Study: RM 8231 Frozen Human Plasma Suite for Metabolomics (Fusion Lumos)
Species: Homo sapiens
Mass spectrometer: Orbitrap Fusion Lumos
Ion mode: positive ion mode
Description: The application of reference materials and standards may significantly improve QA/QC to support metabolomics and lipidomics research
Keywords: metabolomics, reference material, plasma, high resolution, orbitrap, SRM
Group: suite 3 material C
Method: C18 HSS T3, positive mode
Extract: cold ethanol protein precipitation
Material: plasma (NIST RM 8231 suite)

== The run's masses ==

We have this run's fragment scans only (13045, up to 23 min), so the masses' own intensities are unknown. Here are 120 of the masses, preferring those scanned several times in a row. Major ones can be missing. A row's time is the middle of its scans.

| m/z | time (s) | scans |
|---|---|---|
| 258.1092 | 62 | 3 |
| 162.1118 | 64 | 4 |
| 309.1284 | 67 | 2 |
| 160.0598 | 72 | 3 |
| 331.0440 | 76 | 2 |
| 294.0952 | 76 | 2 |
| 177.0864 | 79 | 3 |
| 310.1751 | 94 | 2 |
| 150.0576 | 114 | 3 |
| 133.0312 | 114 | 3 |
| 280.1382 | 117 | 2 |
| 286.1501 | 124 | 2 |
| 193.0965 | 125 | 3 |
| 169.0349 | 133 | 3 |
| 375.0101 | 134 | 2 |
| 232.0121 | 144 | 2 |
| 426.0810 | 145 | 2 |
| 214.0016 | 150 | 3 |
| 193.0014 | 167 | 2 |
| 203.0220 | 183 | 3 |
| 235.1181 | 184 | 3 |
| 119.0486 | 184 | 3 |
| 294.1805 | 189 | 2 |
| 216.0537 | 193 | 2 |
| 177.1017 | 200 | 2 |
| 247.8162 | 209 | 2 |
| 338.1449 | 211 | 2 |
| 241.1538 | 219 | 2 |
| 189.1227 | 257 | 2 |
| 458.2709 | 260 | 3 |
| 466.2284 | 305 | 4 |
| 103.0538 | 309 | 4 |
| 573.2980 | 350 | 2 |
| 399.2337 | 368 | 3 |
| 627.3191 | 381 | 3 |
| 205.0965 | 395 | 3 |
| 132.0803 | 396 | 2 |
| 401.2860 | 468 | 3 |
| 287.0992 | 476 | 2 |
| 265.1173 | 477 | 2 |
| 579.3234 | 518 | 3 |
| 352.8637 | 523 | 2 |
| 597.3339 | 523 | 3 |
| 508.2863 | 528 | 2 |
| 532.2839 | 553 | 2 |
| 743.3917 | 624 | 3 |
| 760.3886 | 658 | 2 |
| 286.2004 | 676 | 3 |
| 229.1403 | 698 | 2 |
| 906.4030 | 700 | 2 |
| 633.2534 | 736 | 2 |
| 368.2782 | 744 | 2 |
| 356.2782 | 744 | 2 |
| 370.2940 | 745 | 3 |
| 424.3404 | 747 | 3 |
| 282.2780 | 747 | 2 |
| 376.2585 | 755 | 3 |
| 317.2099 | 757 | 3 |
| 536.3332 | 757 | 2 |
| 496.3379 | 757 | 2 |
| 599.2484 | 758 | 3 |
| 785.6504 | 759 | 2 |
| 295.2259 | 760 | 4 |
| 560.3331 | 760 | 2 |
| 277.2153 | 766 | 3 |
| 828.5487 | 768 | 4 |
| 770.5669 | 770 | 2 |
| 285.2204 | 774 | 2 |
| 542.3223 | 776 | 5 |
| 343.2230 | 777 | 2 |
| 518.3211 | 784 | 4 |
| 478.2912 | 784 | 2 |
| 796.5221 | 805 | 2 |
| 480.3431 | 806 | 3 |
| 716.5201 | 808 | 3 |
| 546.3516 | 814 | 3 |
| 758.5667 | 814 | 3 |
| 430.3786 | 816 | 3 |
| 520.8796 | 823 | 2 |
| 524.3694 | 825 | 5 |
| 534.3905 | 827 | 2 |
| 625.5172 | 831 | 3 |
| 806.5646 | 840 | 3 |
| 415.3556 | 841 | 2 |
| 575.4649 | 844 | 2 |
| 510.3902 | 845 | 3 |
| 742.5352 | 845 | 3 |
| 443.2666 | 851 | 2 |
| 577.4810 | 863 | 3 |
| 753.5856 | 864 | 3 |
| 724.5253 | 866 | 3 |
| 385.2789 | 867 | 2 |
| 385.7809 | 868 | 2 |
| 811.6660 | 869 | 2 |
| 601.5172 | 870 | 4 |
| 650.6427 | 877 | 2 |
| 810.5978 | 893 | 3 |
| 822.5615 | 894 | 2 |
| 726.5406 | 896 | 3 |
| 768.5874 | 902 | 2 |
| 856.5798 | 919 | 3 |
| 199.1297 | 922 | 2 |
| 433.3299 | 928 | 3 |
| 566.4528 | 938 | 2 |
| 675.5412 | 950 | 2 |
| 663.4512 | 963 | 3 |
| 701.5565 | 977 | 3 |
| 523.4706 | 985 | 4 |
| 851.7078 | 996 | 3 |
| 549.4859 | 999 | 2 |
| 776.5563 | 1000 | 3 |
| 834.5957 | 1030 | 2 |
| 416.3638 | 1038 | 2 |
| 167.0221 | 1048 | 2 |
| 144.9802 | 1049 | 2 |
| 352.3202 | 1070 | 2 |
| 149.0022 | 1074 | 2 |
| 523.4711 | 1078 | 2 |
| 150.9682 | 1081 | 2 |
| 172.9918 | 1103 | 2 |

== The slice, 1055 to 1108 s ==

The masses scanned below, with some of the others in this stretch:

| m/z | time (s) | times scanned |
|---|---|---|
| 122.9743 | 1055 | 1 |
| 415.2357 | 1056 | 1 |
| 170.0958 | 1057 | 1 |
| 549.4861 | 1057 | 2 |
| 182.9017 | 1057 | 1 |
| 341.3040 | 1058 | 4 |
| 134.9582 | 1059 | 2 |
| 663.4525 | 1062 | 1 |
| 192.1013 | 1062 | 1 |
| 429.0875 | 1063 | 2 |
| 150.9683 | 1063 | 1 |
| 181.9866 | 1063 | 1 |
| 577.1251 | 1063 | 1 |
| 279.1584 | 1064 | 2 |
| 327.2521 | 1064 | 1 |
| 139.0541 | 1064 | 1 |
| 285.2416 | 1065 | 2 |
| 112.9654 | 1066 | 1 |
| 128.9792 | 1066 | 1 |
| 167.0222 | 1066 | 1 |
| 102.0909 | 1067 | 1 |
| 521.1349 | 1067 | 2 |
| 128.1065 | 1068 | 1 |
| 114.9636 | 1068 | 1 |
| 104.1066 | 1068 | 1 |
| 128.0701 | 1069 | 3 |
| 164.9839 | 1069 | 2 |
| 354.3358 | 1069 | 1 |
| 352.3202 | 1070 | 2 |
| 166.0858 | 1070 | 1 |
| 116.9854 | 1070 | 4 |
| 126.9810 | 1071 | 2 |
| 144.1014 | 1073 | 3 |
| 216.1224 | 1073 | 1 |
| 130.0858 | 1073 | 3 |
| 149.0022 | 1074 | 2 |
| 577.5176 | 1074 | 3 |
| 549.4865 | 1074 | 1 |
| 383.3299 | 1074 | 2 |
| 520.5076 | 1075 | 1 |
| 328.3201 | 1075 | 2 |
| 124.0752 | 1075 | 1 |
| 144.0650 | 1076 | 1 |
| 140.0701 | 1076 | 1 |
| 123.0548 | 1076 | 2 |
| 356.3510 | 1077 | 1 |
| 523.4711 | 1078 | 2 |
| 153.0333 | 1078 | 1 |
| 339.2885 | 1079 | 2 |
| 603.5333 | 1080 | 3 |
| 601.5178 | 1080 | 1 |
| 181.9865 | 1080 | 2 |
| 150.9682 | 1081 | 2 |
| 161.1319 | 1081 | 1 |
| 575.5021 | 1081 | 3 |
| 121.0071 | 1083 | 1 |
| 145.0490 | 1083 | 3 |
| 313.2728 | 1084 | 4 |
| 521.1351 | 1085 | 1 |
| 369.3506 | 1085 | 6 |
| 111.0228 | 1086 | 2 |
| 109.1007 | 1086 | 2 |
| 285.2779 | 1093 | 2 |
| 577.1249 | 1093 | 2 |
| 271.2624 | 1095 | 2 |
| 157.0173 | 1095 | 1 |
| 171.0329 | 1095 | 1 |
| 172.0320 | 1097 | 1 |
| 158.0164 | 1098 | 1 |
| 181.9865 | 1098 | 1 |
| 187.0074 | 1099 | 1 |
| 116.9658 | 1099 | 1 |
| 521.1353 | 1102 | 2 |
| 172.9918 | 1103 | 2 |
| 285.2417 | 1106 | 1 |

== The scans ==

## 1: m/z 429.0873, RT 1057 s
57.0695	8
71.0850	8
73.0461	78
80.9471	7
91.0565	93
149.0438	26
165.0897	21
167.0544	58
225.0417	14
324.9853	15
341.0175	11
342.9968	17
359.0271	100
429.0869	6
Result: Likely siloxane background ion.

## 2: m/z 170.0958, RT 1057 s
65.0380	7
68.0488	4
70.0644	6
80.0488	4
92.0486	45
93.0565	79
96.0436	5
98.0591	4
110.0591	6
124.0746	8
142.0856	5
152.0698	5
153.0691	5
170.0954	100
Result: The ion is C12H12N+. A better scan would help confirm this.
Annotated peaks:
- 65.0380 = C5H5+
- 68.0488 = C4H6N+
- 70.0644 = C4H8N+
- 80.0488 = C5H6N+ loss of C7H6
- 92.0486 = C6H6N+ loss of C6H6
- 93.0565 = C6H7N+•
- 153.0691 = C12H9+ loss of NH3
- 170.0954 = C12H12N+ precursor

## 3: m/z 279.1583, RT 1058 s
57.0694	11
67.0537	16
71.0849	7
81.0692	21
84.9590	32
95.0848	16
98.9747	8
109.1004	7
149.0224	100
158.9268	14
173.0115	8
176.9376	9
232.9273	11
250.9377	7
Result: The ion is C16H23O4+. Likely class: Benzene and substituted derivatives.
Ranked candidates for C16H22O4 [M+H]+:
- Dibutyl phthalate, CCCCOC(=O)c1ccccc1C(=O)OCCCC: 0.10
- Diisobutyl phthalate, CC(C)COC(=O)c1ccccc1C(=O)OCC(C)C: 0.06
- MEHP, CCCCC(CC)COC(=O)c1ccccc1C(=O)O: 0.04
- something else: 0.80
Annotated peaks:
- 57.0694 = C4H9+
- 67.0537 = C5H7+
- 71.0849 = C5H11+
- 81.0692 = C6H9+
- 95.0848 = C7H11+
- 109.1004 = C8H13+
- 149.0224 = C8H5O3+

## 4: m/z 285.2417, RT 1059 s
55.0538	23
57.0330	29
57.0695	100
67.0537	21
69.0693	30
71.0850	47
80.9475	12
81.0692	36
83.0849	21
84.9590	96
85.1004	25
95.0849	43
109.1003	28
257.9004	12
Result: The ion is C17H33O3+.
Annotated peaks:
- 55.0538 = C4H7+
- 57.0330 = C3H5O+
- 57.0695 = C4H9+
- 67.0537 = C5H7+
- 69.0693 = C5H9+
- 71.0850 = C5H11+
- 81.0692 = C6H9+
- 83.0849 = C6H11+
- 85.1004 = C6H13+
- 95.0849 = C7H11+
- 109.1003 = C8H13+

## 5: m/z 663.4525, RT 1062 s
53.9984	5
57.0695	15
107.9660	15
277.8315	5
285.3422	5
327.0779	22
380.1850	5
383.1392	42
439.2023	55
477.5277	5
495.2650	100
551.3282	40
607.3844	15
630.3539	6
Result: The ion is C42H64O4P+.

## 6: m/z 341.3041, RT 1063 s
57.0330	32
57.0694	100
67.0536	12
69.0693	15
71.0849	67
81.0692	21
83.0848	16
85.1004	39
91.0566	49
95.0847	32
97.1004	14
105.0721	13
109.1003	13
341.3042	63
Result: The ion is C21H41O3+. Likely class: Glycerolipids. Possibly formed in the source.
Annotated peaks:
- 57.0330 = C3H5O+
- 57.0694 = C4H9+
- 67.0536 = C5H7+
- 69.0693 = C5H9+
- 71.0849 = C5H11+
- 81.0692 = C6H9+
- 83.0848 = C6H11+
- 85.1004 = C6H13+
- 95.0847 = C7H11+
- 97.1004 = C7H13+
- 109.1003 = C8H13+
- 341.3042 = C21H41O3+ precursor

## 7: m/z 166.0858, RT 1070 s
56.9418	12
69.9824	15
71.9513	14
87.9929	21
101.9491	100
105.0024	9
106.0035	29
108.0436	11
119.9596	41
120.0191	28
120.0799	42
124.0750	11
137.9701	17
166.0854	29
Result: The ion is C9H12NO2+.

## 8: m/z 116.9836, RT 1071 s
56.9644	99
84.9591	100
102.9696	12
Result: Likely inorganic or metal-containing ion.

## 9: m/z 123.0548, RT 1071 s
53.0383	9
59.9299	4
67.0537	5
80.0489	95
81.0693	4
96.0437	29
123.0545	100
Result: [M+H]+, C6H6N2O, NC(=O)c1cccnc1, Nicotinamide [level 2] The spectrum does not separate it from Isonicotinamide (NC(=O)c1ccncc1). (Organoheterocyclic compounds / Pyridines and derivatives).
Annotated peaks:
- 53.0383 = C4H5+ loss of C2H2N2O
- 80.0489 = C5H6N+ loss of HNCO
- 96.0437 = C5H6NO+ loss of HCN
- 123.0545 = C6H7N2O+ precursor

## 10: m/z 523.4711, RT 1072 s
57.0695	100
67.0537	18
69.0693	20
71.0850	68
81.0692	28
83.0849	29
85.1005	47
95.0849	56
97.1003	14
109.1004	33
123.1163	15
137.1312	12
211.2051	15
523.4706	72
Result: Likely formula C33H64O5 ([M+H-H2O]+, ion C33H63O4+).
Annotated peaks:
- 57.0695 = C4H9+
- 67.0537 = C5H7+
- 69.0693 = C5H9+
- 71.0850 = C5H11+
- 81.0692 = C6H9+
- 83.0849 = C6H11+
- 85.1005 = C6H13+
- 95.0849 = C7H11+
- 97.1003 = C7H13+
- 109.1004 = C8H13+
- 123.1163 = C9H15+
- 137.1312 = C10H17+
- 211.2051 = C14H27O+
- 523.4706 = C33H63O4+ precursor

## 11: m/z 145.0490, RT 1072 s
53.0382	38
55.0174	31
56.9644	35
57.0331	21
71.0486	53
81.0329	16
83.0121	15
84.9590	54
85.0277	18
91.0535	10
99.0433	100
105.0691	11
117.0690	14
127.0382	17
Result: The ion is C6H9O4+.
Annotated peaks:
- 53.0382 = C4H5+ loss of C2H4O4
- 55.0174 = C3H3O+ loss of C3H6O3
- 57.0331 = C3H5O+ loss of C3H4O3
- 71.0486 = C4H7O+ loss of C2H2O3
- 81.0329 = C5H5O+ loss of CH2O2 + H2O
- 83.0121 = C4H3O2+ loss of C2H6O2
- 85.0277 = C4H5O2+ loss of C2H4O2
- 99.0433 = C5H7O2+ loss of CH2O2
- 127.0382 = C6H7O3+ loss of H2O

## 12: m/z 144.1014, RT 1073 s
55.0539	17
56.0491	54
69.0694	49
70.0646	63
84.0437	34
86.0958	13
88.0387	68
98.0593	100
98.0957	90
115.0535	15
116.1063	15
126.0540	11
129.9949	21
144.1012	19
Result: The ion is C7H14NO2+. Possibly formed in the source.
Annotated peaks:
- 55.0539 = C4H7+ loss of C3H7NO2
- 56.0491 = C3H6N+ loss of C4H8O2
- 69.0694 = C5H9+ loss of C2H5NO2
- 70.0646 = C4H8N+ loss of C3H6O2
- 84.0437 = C4H6NO+ loss of C3H8O
- 86.0958 = C5H12N+ loss of C2H2O2
- 88.0387 = C3H6NO2+ loss of C4H8
- 98.0593 = C5H8NO+ loss of C2H6O
- 98.0957 = C6H12N+ loss of CH2O2
- 116.1063 = C6H14NO+ loss of CO
- 144.1012 = C7H14NO2+ precursor

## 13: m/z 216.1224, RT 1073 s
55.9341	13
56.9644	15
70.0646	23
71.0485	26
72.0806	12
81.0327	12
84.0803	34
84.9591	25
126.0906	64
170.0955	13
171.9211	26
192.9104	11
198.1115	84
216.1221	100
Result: Likely formula C10H17NO4 ([M+H]+, ion C10H18NO4+).
Annotated peaks:
- 70.0646 = C4H8N+
- 71.0485 = C4H7O+
- 72.0806 = C4H10N+
- 81.0327 = C5H5O+
- 84.0803 = C5H10N+
- 126.0906 = C7H12NO+ loss of C3H6O3
- 198.1115 = C10H16NO3+ loss of H2O
- 216.1221 = C10H18NO4+ precursor

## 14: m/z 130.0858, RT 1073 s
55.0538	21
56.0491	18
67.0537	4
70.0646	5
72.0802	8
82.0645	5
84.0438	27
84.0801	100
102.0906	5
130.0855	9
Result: The ion is C6H12NO2+.
Annotated peaks:
- 55.0538 = C4H7+ loss of C2H5NO2
- 56.0491 = C3H6N+ loss of C3H6O2
- 67.0537 = C5H7+ loss of CH5NO2
- 70.0646 = C4H8N+ loss of C2H4O2
- 72.0802 = C4H10N+ loss of C2H2O2
- 82.0645 = C5H8N+ loss of CH4O2
- 84.0438 = C4H6NO+ loss of C2H6O
- 84.0801 = C5H10N+ loss of CH2O2
- 102.0906 = C5H12NO+ loss of CO
- 130.0855 = C6H12NO2+ precursor

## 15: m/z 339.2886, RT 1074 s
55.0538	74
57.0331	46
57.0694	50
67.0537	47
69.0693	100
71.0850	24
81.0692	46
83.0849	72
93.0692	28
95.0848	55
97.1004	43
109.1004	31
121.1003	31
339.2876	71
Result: Likely formula C21H40O4 ([M+H-H2O]+, ion C21H39O3+).
Annotated peaks:
- 55.0538 = C4H7+
- 57.0331 = C3H5O+
- 57.0694 = C4H9+
- 67.0537 = C5H7+
- 69.0693 = C5H9+
- 71.0850 = C5H11+
- 81.0692 = C6H9+
- 83.0849 = C6H11+
- 93.0692 = C7H9+
- 95.0848 = C7H11+
- 97.1004 = C7H13+
- 109.1004 = C8H13+
- 121.1003 = C9H13+
- 339.2876 = C21H39O3+ precursor

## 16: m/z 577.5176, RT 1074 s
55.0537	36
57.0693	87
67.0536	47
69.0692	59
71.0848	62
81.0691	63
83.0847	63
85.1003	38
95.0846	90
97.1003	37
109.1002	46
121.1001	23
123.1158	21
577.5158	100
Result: Tentative composition C37H69O4+.
Annotated peaks:
- 55.0537 = C4H7+
- 57.0693 = C4H9+
- 67.0536 = C5H7+
- 69.0692 = C5H9+
- 71.0848 = C5H11+
- 81.0691 = C6H9+
- 83.0847 = C6H11+
- 85.1003 = C6H13+
- 95.0846 = C7H11+
- 97.1003 = C7H13+
- 109.1002 = C8H13+
- 121.1001 = C9H13+
- 123.1158 = C9H15+
- 577.5158 = C37H69O4+ precursor

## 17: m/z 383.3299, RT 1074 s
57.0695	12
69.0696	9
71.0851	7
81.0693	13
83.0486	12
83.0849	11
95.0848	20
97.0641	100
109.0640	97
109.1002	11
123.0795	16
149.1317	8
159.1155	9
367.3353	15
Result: The ion is C27H43O+.
Annotated peaks:
- 57.0695 = C4H9+
- 69.0696 = C5H9+
- 71.0851 = C5H11+
- 81.0693 = C6H9+
- 83.0486 = C5H7O+
- 83.0849 = C6H11+
- 95.0848 = C7H11+
- 97.0641 = C6H9O+
- 109.0640 = C7H9O+
- 109.1002 = C8H13+
- 123.0795 = C8H11O+
- 149.1317 = C11H17+
- 159.1155 = C12H15+

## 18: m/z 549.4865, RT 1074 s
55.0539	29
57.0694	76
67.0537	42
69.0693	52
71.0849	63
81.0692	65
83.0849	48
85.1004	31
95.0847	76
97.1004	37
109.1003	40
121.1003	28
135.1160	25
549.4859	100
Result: Likely formula C35H66O5 ([M+H-H2O]+, ion C35H65O4+). Likely class: Glycerolipids.
Annotated peaks:
- 55.0539 = C4H7+
- 57.0694 = C4H9+
- 67.0537 = C5H7+
- 69.0693 = C5H9+
- 71.0849 = C5H11+
- 81.0692 = C6H9+
- 83.0849 = C6H11+
- 85.1004 = C6H13+
- 95.0847 = C7H11+
- 97.1004 = C7H13+
- 109.1003 = C8H13+
- 121.1003 = C9H13+
- 135.1160 = C10H15+
- 549.4859 = C35H65O4+ precursor

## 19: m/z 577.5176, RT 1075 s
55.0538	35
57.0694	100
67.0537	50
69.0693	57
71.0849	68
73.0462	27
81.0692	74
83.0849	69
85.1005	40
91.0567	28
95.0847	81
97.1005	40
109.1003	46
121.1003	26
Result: The ion is C37H69O4+. Likely class: Glycerolipids.
Annotated peaks:
- 55.0538 = C4H7+
- 57.0694 = C4H9+
- 67.0537 = C5H7+
- 69.0693 = C5H9+
- 71.0849 = C5H11+
- 81.0692 = C6H9+
- 83.0849 = C6H11+
- 85.1005 = C6H13+
- 95.0847 = C7H11+
- 97.1005 = C7H13+
- 109.1003 = C8H13+
- 121.1003 = C9H13+

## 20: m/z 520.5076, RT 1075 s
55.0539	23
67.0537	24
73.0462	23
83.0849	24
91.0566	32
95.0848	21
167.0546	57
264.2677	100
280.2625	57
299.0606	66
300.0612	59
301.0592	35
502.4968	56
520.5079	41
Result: The fragments point to ceramide: Cer 18:1;O2/16:0, C34H67NO3, [M+H-H2O]+.
Annotated peaks:
- 55.0539 = C4H7+
- 67.0537 = C5H7+
- 83.0849 = C6H11+
- 95.0848 = C7H11+
- 264.2677 = C18H34N+
- 280.2625 = C18H34NO+
- 520.5079 = C34H66NO2+ precursor

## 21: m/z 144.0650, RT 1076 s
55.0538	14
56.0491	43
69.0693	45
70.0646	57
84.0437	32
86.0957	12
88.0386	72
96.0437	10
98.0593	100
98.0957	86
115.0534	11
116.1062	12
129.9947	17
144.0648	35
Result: The ion is C6H10NO3+.
Annotated peaks:
- 55.0538 = C4H7+ loss of C2H3NO3
- 56.0491 = C3H6N+ loss of C3H4O3
- 69.0693 = C5H9+ loss of CHNO3
- 70.0646 = C4H8N+ loss of C2H2O3
- 84.0437 = C4H6NO+ loss of C2H4O2
- 88.0386 = C3H6NO2+ loss of C3H4O
- 96.0437 = C5H6NO+ loss of CH4O2
- 98.0593 = C5H8NO+ loss of CH2O2
- 144.0648 = C6H10NO3+ precursor

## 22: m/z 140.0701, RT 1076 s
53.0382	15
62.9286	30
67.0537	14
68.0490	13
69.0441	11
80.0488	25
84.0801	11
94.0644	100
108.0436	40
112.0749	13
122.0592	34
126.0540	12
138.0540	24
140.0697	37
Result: The ion is C7H10NO2+.
Ranked candidates:
- deferiprone, Cc1c(O)c(=O)ccn1C as [M+H]+: 0.07
- 5-(hydroxymethyl)-1-methylpyrrole-2-carbaldehyde, Cn1c(C=O)ccc1CO as [M+H]+: 0.06
- 1,4-dimethylpyridin-1-ium-2,3-diol, Cc1cc[n+](C)c(O)c1O as [M+H]+: 0.03
- something else: 0.84
Annotated peaks:
- 53.0382 = C4H5+ loss of C3H5NO2
- 67.0537 = C5H7+ loss of C2H3NO2
- 68.0490 = C4H6N+ loss of C3H4O2
- 80.0488 = C5H6N+ loss of C2H4O2
- 84.0801 = C5H10N+ loss of C2O2
- 94.0644 = C6H8N+ loss of CH2O2
- 108.0436 = C6H6NO+ loss of CH4O
- 112.0749 = C6H10NO+ loss of CO
- 122.0592 = C7H8NO+ loss of H2O
- 126.0540 = C6H8NO2+ loss of CH2
- 140.0697 = C7H10NO2+ precursor

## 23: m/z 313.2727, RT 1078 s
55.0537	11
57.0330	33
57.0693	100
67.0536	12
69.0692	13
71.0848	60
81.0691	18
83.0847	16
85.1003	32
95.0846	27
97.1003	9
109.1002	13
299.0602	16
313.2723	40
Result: The ion is C19H37O3+.
Annotated peaks:
- 55.0537 = C4H7+
- 57.0330 = C3H5O+
- 57.0693 = C4H9+
- 67.0536 = C5H7+
- 69.0692 = C5H9+
- 71.0848 = C5H11+
- 81.0691 = C6H9+
- 83.0847 = C6H11+
- 85.1003 = C6H13+
- 95.0846 = C7H11+
- 97.1003 = C7H13+
- 109.1002 = C8H13+
- 313.2723 = C19H37O3+ precursor

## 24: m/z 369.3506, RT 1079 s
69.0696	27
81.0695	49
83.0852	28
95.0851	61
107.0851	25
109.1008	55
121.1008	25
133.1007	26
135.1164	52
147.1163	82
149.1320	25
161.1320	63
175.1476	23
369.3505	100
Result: The ion is C27H45+. Likely class: Steroids and steroid derivatives.
Ranked candidates:
- Cholestan-3-One, CC(C)CCCC(C)C1CCC2C3CCC4CC(=O)CCC4(C)C3CCC12C as [M+H-H2O]+: 0.18
- 5-beta-cholestan-3-beta,6-beta-diol, CC(C)CCCC(C)C1CCC2C3CC(O)C4CC(O)CCC4(C)C3CCC12C as [M+H-2H2O]+: 0.07
- 5beta-cholestane-3alpha,7alpha-diol, CC(C)CCCC(C)C1CCC2C3C(O)CC4CC(O)CCC4(C)C3CCC12C as [M+H-2H2O]+: 0.06
- 5alpha-Hydroxycholesterol, CC(C)CCCC(C)C1CCC2C3CCC4(O)CC(O)CCC4(C)C3CCC12C as [M+H-2H2O]+: 0.06
- CC(C)CCCC(C)C1CCC2C3CCC4CC(O)CC(O)C4(C)C3CCC12C as [M+H-2H2O]+: 0.05
- something else: 0.58
Annotated peaks:
- 69.0696 = C5H9+
- 81.0695 = C6H9+
- 83.0852 = C6H11+
- 95.0851 = C7H11+
- 107.0851 = C8H11+
- 109.1008 = C8H13+
- 121.1008 = C9H13+
- 133.1007 = C10H13+
- 135.1164 = C10H15+
- 147.1163 = C11H15+
- 149.1320 = C11H17+
- 161.1320 = C12H17+
- 175.1476 = C13H19+
- 369.3505 = C27H45+ precursor

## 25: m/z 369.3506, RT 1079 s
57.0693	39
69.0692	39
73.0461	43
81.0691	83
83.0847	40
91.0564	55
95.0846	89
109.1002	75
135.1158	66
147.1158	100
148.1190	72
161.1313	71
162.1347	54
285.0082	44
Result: Tentative composition C27H45+. Likely class: Steroids and steroid derivatives.
Annotated peaks:
- 57.0693 = C4H9+
- 69.0692 = C5H9+
- 81.0691 = C6H9+
- 83.0847 = C6H11+
- 95.0846 = C7H11+
- 109.1002 = C8H13+
- 135.1158 = C10H15+
- 147.1158 = C11H15+
- 161.1313 = C12H17+

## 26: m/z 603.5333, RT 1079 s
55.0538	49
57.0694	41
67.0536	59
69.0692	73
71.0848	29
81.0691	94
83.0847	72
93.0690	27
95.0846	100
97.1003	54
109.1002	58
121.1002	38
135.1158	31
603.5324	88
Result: Likely formula C39H72O5 ([M+H-H2O]+, ion C39H71O4+). Likely class: Glycerolipids.
Annotated peaks:
- 55.0538 = C4H7+
- 57.0694 = C4H9+
- 67.0536 = C5H7+
- 69.0692 = C5H9+
- 71.0848 = C5H11+
- 81.0691 = C6H9+
- 83.0847 = C6H11+
- 93.0690 = C7H9+
- 95.0846 = C7H11+
- 97.1003 = C7H13+
- 109.1002 = C8H13+
- 121.1002 = C9H13+
- 135.1158 = C10H15+
- 603.5324 = C39H71O4+ precursor

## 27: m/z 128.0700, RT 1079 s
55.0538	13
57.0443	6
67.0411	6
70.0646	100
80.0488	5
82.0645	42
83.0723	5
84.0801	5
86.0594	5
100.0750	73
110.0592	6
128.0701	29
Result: The ion is C6H10NO2+.
Annotated peaks:
- 55.0538 = C4H7+ loss of C2H3NO2
- 70.0646 = C4H8N+ loss of C2H2O2
- 80.0488 = C5H6N+ loss of CH4O2
- 82.0645 = C5H8N+ loss of CH2O2
- 84.0801 = C5H10N+ loss of CO2
- 86.0594 = C4H8NO+ loss of C2H2O
- 100.0750 = C5H10NO+ loss of CO
- 110.0592 = C6H8NO+ loss of H2O
- 128.0701 = C6H10NO2+ precursor

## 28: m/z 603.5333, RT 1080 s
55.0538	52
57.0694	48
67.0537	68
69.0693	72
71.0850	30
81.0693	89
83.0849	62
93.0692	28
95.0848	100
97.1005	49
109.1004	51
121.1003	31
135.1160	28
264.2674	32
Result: Likely formula C39H72O5 ([M+H-H2O]+, ion C39H71O4+). Likely class: Glycerolipids.
Annotated peaks:
- 55.0538 = C4H7+
- 57.0694 = C4H9+
- 67.0537 = C5H7+
- 69.0693 = C5H9+
- 71.0850 = C5H11+
- 81.0693 = C6H9+
- 83.0849 = C6H11+
- 93.0692 = C7H9+
- 95.0848 = C7H11+
- 97.1005 = C7H13+
- 109.1004 = C8H13+
- 121.1003 = C9H13+
- 135.1160 = C10H15+

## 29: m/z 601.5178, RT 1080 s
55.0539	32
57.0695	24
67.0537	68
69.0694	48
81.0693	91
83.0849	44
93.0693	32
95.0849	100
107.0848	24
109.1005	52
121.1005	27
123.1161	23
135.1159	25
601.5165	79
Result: Likely formula C39H70O5 ([M+H-H2O]+, ion C39H69O4+). Likely class: Glycerolipids.
Annotated peaks:
- 55.0539 = C4H7+
- 57.0695 = C4H9+
- 67.0537 = C5H7+
- 69.0694 = C5H9+
- 81.0693 = C6H9+
- 83.0849 = C6H11+
- 93.0693 = C7H9+
- 95.0849 = C7H11+
- 107.0848 = C8H11+
- 109.1005 = C8H13+
- 121.1005 = C9H13+
- 123.1161 = C9H15+
- 135.1159 = C10H15+
- 601.5165 = C39H69O4+ precursor

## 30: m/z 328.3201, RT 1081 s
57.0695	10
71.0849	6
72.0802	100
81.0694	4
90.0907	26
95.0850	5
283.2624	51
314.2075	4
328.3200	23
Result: Likely formula C20H41NO2 ([M+H]+, ion C20H42NO2+). Likely class: Fatty Acyls.
Ranked candidates for C20H41NO2 [M+H]+:
- 2-(dimethylamino)ethyl hexadecanoate, CCCCCCCCCCCCCCCC(=O)OCCN(C)C: 0.16
- 1-(dimethylamino)ethyl hexadecanoate, CCCCCCCCCCCCCCCC(=O)OC(C)N(C)C: 0.09
- something else: 0.75
Annotated peaks:
- 57.0695 = C4H9+
- 71.0849 = C5H11+
- 72.0802 = C4H10N+
- 81.0694 = C6H9+
- 90.0907 = C4H12NO+
- 95.0850 = C7H11+
- 328.3200 = C20H42NO2+ precursor

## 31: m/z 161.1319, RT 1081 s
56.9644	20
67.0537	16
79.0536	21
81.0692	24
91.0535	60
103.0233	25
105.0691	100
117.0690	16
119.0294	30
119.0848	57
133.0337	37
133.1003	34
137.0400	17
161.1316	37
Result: The ion is C12H17+.
Annotated peaks:
- 67.0537 = C5H7+ loss of C7H10
- 79.0536 = C6H7+ loss of C6H10
- 81.0692 = C6H9+ loss of C6H8
- 91.0535 = C7H7+ loss of C5H10
- 105.0691 = C8H9+ loss of C4H8
- 117.0690 = C9H9+ loss of C3H8
- 119.0848 = C9H11+ loss of C3H6
- 133.1003 = C10H13+ loss of C2H4
- 161.1316 = C12H17+ precursor

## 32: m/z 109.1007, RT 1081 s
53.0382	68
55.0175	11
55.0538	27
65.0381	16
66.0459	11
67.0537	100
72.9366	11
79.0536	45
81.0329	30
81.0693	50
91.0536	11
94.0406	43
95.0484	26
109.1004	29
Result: The ion is C8H13+.
Annotated peaks:
- 53.0382 = C4H5+ loss of C4H8
- 55.0538 = C4H7+ loss of C4H6
- 65.0381 = C5H5+ loss of C3H8
- 67.0537 = C5H7+ loss of C3H6
- 79.0536 = C6H7+ loss of C2H6
- 81.0693 = C6H9+ loss of C2H4
- 109.1004 = C8H13+ precursor

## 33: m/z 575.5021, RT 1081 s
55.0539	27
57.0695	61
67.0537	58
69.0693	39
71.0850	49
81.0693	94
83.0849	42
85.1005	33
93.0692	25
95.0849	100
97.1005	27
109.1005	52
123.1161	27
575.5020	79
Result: Likely formula C37H68O5 ([M+H-H2O]+, ion C37H67O4+). Likely class: Glycerolipids.
Annotated peaks:
- 55.0539 = C4H7+
- 57.0695 = C4H9+
- 67.0537 = C5H7+
- 69.0693 = C5H9+
- 71.0850 = C5H11+
- 81.0693 = C6H9+
- 83.0849 = C6H11+
- 85.1005 = C6H13+
- 93.0692 = C7H9+
- 95.0849 = C7H11+
- 97.1005 = C7H13+
- 109.1005 = C8H13+
- 123.1161 = C9H15+
- 575.5020 = C37H67O4+ precursor

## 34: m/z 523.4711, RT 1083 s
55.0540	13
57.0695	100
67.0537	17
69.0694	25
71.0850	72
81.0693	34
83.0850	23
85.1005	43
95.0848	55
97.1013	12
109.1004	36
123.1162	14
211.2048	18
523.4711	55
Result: Likely formula C33H64O5 ([M+H-H2O]+, ion C33H63O4+).
Annotated peaks:
- 55.0540 = C4H7+
- 57.0695 = C4H9+
- 67.0537 = C5H7+
- 69.0694 = C5H9+
- 71.0850 = C5H11+
- 81.0693 = C6H9+
- 83.0850 = C6H11+
- 85.1005 = C6H13+
- 95.0848 = C7H11+
- 97.1013 = C7H13+
- 109.1004 = C8H13+
- 123.1162 = C9H15+
- 211.2048 = C14H27O+
- 523.4711 = C33H63O4+ precursor

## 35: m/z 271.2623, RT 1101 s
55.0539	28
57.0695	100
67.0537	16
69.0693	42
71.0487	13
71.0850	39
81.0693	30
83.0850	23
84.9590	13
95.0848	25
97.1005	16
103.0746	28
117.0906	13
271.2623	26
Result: Likely formula C17H34O2 ([M+H]+, ion C17H35O2+).
Ranked candidates for C17H34O2 [M+H]+:
- Methyl hexadecanoate, CCCCCCCCCCCCCCCC(=O)OC: 0.36
- something else: 0.64
Annotated peaks:
- 55.0539 = C4H7+
- 57.0695 = C4H9+
- 67.0537 = C5H7+
- 69.0693 = C5H9+
- 71.0487 = C4H7O+
- 71.0850 = C5H11+
- 81.0693 = C6H9+
- 83.0850 = C6H11+
- 95.0848 = C7H11+
- 97.1005 = C7H13+
- 103.0746 = C5H11O2+
- 117.0906 = C6H13O2+
- 271.2623 = C17H35O2+ precursor

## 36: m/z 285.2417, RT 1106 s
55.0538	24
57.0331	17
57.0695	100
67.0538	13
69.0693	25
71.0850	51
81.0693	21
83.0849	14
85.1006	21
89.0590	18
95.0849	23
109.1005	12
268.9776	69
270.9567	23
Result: The ion is C17H33O3+.
Annotated peaks:
- 55.0538 = C4H7+
- 57.0331 = C3H5O+
- 57.0695 = C4H9+
- 67.0538 = C5H7+
- 69.0693 = C5H9+
- 71.0850 = C5H11+
- 81.0693 = C6H9+
- 83.0849 = C6H11+
- 85.1006 = C6H13+
- 95.0849 = C7H11+
- 109.1005 = C8H13+

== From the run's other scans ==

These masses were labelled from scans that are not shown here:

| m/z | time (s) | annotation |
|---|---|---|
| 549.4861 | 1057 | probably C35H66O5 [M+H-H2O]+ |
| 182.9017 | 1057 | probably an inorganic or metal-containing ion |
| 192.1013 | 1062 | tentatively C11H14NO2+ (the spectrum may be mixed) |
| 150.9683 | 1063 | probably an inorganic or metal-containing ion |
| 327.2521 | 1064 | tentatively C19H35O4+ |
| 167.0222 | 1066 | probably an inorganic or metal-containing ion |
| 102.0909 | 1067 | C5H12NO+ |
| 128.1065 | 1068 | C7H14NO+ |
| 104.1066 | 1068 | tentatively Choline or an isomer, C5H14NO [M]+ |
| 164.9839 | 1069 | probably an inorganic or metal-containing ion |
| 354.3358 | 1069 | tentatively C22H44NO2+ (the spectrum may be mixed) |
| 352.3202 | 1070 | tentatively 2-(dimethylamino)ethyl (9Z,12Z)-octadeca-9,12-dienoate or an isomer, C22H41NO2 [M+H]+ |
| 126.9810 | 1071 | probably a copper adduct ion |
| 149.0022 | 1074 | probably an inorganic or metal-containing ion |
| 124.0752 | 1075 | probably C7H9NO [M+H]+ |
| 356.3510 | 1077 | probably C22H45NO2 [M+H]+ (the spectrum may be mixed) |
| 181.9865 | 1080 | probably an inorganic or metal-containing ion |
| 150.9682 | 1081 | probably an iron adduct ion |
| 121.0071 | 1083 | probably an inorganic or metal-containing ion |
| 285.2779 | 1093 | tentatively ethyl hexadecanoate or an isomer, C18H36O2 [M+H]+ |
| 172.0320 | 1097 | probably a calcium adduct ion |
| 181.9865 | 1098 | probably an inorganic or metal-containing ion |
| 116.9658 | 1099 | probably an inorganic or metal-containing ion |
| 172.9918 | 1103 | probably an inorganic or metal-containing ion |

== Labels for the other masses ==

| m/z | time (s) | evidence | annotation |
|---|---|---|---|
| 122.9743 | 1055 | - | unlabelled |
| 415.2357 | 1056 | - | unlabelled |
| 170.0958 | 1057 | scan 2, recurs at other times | probably C12H12N+ (perhaps background, or a peak's tail) |
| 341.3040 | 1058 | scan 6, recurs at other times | C21H41O3+ (perhaps background, or a peak's tail) |
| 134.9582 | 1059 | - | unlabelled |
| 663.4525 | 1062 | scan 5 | probably C42H64O4P+ |
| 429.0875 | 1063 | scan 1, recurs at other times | probably a siloxane background ion (perhaps background, or a peak's tail) |
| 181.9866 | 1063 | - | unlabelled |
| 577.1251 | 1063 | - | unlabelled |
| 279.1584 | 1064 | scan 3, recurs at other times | C16H23O4+ (perhaps background, or a peak's tail) |
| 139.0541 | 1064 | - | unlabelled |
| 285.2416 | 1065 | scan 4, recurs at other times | C17H33O3+ (perhaps background, or a peak's tail) |
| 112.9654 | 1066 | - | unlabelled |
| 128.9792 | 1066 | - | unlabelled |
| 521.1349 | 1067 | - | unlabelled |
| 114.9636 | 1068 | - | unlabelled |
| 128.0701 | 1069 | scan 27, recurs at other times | C6H10NO2+ (perhaps background, or a peak's tail) |
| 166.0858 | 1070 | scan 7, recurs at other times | probably C9H12NO2+ (perhaps background, or a peak's tail) |
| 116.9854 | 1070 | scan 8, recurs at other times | probably an inorganic or metal-containing ion (perhaps background, or a peak's tail) |
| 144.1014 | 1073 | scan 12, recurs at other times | C7H14NO2+ (perhaps background, or a peak's tail) |
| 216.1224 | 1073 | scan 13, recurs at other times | probably C10H17NO4 [M+H]+ (perhaps background, or a peak's tail) |
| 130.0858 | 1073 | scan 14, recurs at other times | C6H12NO2+ (perhaps background, or a peak's tail) |
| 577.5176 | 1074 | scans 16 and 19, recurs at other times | tentatively C37H69O4+ (perhaps background, or a peak's tail) |
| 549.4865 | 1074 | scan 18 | probably C35H66O5 [M+H-H2O]+ |
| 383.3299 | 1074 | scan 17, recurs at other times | C27H43O+ (perhaps background, or a peak's tail) |
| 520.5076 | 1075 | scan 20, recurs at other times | Cer 18:1;O2/16:0, C34H67NO3 [M+H-H2O]+ (perhaps background, or a peak's tail) |
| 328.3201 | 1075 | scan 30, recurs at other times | probably C20H41NO2 [M+H]+ (perhaps background, or a peak's tail) |
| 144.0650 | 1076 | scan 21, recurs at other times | C6H10NO3+ (perhaps background, or a peak's tail) |
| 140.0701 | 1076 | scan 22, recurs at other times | C7H10NO2+ (perhaps background, or a peak's tail) |
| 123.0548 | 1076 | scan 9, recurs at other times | putatively Nicotinamide or an isomer, C6H6N2O [M+H]+ (perhaps background, or a peak's tail) |
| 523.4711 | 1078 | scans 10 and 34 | probably C33H64O5 [M+H-H2O]+ |
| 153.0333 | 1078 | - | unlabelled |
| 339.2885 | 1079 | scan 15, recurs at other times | probably C21H40O4 [M+H-H2O]+ (perhaps background, or a peak's tail) |
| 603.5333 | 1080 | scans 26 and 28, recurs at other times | probably C39H72O5 [M+H-H2O]+ (perhaps background, or a peak's tail) |
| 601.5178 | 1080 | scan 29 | probably C39H70O5 [M+H-H2O]+ |
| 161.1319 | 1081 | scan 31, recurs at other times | C12H17+ (perhaps background, or a peak's tail) |
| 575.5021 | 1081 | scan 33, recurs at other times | probably C37H68O5 [M+H-H2O]+ (perhaps background, or a peak's tail) |
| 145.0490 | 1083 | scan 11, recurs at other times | C6H9O4+ (perhaps background, or a peak's tail) |
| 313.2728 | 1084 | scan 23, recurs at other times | C19H37O3+ (perhaps background, or a peak's tail) |
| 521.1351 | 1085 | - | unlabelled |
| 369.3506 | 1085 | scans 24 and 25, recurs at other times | C27H45+ (perhaps background, or a peak's tail) |
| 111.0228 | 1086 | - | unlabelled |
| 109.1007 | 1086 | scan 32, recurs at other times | C8H13+ (perhaps background, or a peak's tail) |
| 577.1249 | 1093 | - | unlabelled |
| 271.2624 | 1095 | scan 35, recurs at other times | probably C17H34O2 [M+H]+ (perhaps background, or a peak's tail) |
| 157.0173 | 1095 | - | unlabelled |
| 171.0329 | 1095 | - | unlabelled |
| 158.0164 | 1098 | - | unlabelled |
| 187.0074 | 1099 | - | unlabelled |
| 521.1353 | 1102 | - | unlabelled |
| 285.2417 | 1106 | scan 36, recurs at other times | C17H33O3+ (perhaps background, or a peak's tail) |